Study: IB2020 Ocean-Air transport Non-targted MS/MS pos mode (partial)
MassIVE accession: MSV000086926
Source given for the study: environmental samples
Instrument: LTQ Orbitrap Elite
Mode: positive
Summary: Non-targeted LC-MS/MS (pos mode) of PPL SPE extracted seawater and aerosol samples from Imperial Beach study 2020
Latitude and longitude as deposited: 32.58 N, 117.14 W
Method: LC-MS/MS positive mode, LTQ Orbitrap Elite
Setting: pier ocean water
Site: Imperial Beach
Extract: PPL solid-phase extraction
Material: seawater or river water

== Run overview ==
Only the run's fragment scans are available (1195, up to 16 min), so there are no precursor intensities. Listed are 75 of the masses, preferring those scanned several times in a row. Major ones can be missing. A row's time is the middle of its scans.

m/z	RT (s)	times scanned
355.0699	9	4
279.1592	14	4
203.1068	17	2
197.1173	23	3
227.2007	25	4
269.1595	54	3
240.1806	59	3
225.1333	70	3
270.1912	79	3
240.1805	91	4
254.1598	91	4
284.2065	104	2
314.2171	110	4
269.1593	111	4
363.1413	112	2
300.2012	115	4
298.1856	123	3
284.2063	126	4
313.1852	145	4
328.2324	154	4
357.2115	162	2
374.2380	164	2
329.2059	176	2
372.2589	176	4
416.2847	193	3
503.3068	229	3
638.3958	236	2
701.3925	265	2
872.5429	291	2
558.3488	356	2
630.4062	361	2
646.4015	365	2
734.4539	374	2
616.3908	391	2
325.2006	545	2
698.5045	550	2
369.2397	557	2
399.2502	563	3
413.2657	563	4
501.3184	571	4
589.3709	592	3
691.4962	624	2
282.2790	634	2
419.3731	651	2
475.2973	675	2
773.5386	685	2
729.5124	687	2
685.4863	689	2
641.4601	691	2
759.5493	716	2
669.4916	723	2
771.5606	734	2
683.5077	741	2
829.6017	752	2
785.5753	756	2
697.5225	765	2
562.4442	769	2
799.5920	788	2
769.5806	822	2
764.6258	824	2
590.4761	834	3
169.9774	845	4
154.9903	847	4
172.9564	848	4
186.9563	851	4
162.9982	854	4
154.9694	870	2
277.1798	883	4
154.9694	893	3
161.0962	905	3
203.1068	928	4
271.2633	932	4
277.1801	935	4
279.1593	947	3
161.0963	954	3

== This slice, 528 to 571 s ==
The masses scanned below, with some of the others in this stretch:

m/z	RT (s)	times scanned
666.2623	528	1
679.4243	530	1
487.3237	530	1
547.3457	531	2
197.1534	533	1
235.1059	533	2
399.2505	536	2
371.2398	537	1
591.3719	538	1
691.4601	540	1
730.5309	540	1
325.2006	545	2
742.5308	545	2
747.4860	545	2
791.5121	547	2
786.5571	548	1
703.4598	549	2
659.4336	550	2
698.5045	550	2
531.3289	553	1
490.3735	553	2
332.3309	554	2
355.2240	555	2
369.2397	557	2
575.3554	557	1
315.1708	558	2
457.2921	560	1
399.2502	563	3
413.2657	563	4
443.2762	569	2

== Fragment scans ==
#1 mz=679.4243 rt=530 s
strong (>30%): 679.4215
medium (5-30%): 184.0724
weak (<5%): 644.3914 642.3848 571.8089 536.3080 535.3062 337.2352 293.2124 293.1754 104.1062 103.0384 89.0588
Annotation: Small ions: 104.1062 C5H14NO+, 103.0384 C4H7O3+, 89.0588 C4H9O2+. Possible markers: 104.1062 (choline), 89.0588 (polyethylene glycol unit). Formula: undetermined. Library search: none.

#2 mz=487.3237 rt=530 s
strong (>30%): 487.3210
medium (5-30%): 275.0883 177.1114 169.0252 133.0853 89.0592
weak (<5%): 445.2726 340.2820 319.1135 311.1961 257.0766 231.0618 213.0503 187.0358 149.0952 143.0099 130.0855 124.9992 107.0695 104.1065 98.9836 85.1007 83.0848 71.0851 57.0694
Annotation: Tentative composition C24H48NaO8+. This scan alone may not settle the call.
Peaks:
57.0694 = C4H9+
71.0851 = C5H11+
85.1007 = C6H13+
89.0592 = C4H9O2+
107.0695 = C4H11O3+
177.1114 = C8H17O4+
487.3210 = C24H48NaO8+ (precursor)

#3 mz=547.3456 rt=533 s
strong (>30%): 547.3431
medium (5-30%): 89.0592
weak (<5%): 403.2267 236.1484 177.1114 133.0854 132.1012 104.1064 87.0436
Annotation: Small ions: 132.1012 C6H14NO2+, 104.1064 C5H14NO+, 89.0592 C4H9O2+, 87.0436 C4H7O2+. Possible markers: 104.1064 (choline), 89.0592 (polyethylene glycol unit). Formula: undetermined. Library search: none.

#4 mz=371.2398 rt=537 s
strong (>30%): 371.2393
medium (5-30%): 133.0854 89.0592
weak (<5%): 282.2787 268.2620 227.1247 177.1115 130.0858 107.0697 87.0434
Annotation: Tentative composition C18H36NaO6+.
Peaks:
87.0434 = C4H7O2+
89.0592 = C4H9O2+
107.0697 = C4H11O3+
177.1115 = C8H17O4+
227.1247 = C10H20NaO4+
371.2393 = C18H36NaO6+ (precursor)
Ranked candidates for C18H36O6 [M+Na]+:
Lauryl glucoside, CCCCCCCCCCCCOC1OC(CO)C(O)C(O)C1O (17%)
none of these (83%)

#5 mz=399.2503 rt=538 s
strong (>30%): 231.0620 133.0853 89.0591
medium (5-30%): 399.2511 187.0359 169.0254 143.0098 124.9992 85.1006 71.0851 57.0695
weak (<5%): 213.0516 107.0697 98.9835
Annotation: Tentatively 2-[2-(2-dodecoxyethoxy)ethoxy]ethyl dihydrogen phosphate, CCCCCCCCCCCCOCCOCCOCCOP(=O)(O)O or a related isomer (C18H39O7P, [M+H]+).
Peaks:
57.0695 = C4H9+
71.0851 = C5H11+
85.1006 = C6H13+
89.0591 = C4H9O2+
98.9835 = H4O4P+
124.9992 = C2H6O4P+
143.0098 = C2H8O5P+
169.0254 = C4H10O5P+
187.0359 = C4H12O6P+
231.0620 = C6H16O7P+
399.2511 = C18H40O7P+ (precursor)
Ranked candidates for C18H39O7P [M+H]+:
2-[2-(2-dodecoxyethoxy)ethoxy]ethyl dihydrogen phosphate, CCCCCCCCCCCCOCCOCCOCCOP(=O)(O)O (39%)
none of these (61%)

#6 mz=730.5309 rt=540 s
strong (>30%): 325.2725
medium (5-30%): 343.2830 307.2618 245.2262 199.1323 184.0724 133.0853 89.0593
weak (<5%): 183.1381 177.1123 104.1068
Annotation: Small ions: 89.0593 C4H9O2+. Ranked ion formulas (unconfirmed): C36H76NO13+, score 0.35. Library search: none.

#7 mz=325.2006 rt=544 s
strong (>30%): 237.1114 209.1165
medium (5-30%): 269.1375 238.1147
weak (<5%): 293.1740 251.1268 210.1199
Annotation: C18H29O5+; most likely C18H28O5 as [M+H]+. No structure assigned.
Peaks:
209.1165 = C12H17O3+
237.1114 = C13H17O4+ (loss of C5H12O)
269.1375 = C14H21O5+ (loss of C4H8)

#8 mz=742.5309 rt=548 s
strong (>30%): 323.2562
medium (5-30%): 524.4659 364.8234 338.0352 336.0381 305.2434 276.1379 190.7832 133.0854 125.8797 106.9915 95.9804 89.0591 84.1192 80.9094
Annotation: Small ions: 89.0591 C4H9O2+. Formula: undetermined. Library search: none.

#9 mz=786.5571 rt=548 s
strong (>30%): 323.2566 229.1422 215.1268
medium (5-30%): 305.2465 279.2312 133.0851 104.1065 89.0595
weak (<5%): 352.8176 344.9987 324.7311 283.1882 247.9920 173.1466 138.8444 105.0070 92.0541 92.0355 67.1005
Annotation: Tentative composition C39H80NO14+. Another ion of the same compound would help confirm this.
Peaks:
89.0595 = C4H9O2+
104.1065 = C5H14NO+
215.1268 = C11H19O4+
229.1422 = C12H21O4+
279.2312 = C18H31O2+
305.2465 = C20H33O2+
323.2566 = C20H35O3+

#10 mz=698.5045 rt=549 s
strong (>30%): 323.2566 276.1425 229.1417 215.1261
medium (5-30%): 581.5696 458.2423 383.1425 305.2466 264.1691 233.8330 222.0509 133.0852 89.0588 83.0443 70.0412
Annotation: Small ions: 89.0588 C4H9O2+. Possible markers: 89.0588 (polyethylene glycol unit). Ranked ion formulas (unconfirmed): C35H72NO12+, score 0.36. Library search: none.

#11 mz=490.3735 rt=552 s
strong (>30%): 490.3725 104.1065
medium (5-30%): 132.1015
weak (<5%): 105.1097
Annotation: [M+H]+ of C26H51NO7; probably LDGCC 16:0, CCCCCCCCCCCCCCCC(=O)OCC(O)COC(OCC[N+](C)(C)C)C(=O)[O-] or a near isomer.
Peaks:
104.1065 = C5H14NO+
132.1015 = C6H14NO2+
490.3725 = C26H52NO7+ (precursor)

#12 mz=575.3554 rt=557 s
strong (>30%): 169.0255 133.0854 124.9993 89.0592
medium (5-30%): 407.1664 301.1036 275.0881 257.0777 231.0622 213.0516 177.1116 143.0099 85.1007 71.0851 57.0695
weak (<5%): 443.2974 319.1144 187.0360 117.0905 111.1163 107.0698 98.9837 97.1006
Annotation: Small ions: 89.0592 C4H9O2+, 85.1007 C6H13+, 71.0851 C5H11+, 57.0695 C4H9+. Possible markers: 89.0592 (polyethylene glycol unit). Ranked ion formulas (unconfirmed): C31H52NaO8+, score 0.17. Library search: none.

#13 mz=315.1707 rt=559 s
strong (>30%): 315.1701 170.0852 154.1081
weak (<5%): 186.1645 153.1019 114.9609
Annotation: Small ions: 154.1081 C6H12N5+, 153.1019 C8H13N2O+. Formula: undetermined. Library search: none.

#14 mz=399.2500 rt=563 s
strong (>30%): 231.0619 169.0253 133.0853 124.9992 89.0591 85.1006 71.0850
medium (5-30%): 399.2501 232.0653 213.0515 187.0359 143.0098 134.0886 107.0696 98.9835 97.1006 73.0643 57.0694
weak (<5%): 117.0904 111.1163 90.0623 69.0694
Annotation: Tentatively 2-[2-(2-dodecoxyethoxy)ethoxy]ethyl dihydrogen phosphate, CCCCCCCCCCCCOCCOCCOCCOP(=O)(O)O or a related isomer (C18H39O7P, [M+H]+). Likely class: Organic phosphoric acids and derivatives.
Peaks:
57.0694 = C4H9+
71.0850 = C5H11+
73.0643 = C4H9O+
85.1006 = C6H13+
89.0591 = C4H9O2+
97.1006 = C7H13+
98.9835 = H4O4P+
107.0696 = C4H11O3+
117.0904 = C6H13O2+
124.9992 = C2H6O4P+
143.0098 = C2H8O5P+
169.0253 = C4H10O5P+
187.0359 = C4H12O6P+
213.0515 = C6H14O6P+
231.0619 = C6H16O7P+
399.2501 = C18H40O7P+ (precursor)
Ranked candidates for C18H39O7P [M+H]+:
2-[2-(2-dodecoxyethoxy)ethoxy]ethyl dihydrogen phosphate, CCCCCCCCCCCCOCCOCCOCCOP(=O)(O)O (39%)
none of these (61%)

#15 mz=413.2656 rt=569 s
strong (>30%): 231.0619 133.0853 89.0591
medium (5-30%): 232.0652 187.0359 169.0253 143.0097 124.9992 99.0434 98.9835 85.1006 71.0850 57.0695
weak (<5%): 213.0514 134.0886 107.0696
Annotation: Tentatively 2-[2-(2-tridecoxyethoxy)ethoxy]ethyl dihydrogen phosphate, CCCCCCCCCCCCCOCCOCCOCCOP(=O)(O)O or a related isomer (C19H41O7P, [M+H]+). Likely class: Organic phosphoric acids and derivatives.
Peaks:
57.0695 = C4H9+
71.0850 = C5H11+
85.1006 = C6H13+
89.0591 = C4H9O2+
98.9835 = H4O4P+
99.0434 = C5H7O2+
124.9992 = C2H6O4P+
143.0097 = C2H8O5P+
169.0253 = C4H10O5P+
187.0359 = C4H12O6P+
231.0619 = C6H16O7P+
Ranked candidates for C19H41O7P [M+H]+:
2-[2-(2-tridecoxyethoxy)ethoxy]ethyl dihydrogen phosphate, CCCCCCCCCCCCCOCCOCCOCCOP(=O)(O)O (37%)
CC(C)CCCCCCCCCCOCCOCCOCCOP(=O)(O)O (23%)
CCCCCCCCCCCCCOP(=O)(O)OCCOCCOCCO (3%)
none of these (37%)

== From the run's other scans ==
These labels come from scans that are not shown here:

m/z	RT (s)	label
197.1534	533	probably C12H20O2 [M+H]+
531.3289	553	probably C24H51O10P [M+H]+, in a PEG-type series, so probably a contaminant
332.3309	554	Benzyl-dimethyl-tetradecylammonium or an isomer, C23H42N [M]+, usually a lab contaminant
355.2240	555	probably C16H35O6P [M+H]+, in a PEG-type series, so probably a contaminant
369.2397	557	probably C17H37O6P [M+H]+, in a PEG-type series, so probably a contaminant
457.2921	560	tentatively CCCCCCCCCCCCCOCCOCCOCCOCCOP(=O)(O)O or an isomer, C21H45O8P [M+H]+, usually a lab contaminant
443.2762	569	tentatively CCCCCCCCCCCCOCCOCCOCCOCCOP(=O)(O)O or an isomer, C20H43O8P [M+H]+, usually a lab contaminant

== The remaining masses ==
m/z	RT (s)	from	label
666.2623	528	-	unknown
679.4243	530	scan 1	unknown
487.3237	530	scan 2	tentatively C24H48NaO8+
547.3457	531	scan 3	unknown
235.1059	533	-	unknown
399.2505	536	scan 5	tentatively 2-[2-(2-dodecoxyethoxy)ethoxy]ethyl dihydrogen phosphate or an isomer, C18H39O7P [M+H]+, usually a lab contaminant
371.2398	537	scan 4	tentatively C18H36NaO6+
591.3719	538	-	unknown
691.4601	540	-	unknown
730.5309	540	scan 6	unknown
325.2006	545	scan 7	probably C18H28O5 [M+H]+
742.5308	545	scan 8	unknown
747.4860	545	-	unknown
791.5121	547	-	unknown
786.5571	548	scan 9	tentatively C39H80NO14+
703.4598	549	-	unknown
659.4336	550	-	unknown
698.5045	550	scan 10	unknown
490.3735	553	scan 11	likely LDGCC 16:0 or an isomer, C26H51NO7 [M+H]+
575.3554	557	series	probably an ethoxylated polymer, one of a series 44.026 Da apart in neutral mass
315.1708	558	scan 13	unknown
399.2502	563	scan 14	tentatively 2-[2-(2-dodecoxyethoxy)ethoxy]ethyl dihydrogen phosphate or an isomer, C18H39O7P [M+H]+, usually a lab contaminant
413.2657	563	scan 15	tentatively 2-[2-(2-tridecoxyethoxy)ethoxy]ethyl dihydrogen phosphate or an isomer, C19H41O7P [M+H]+, usually a lab contaminant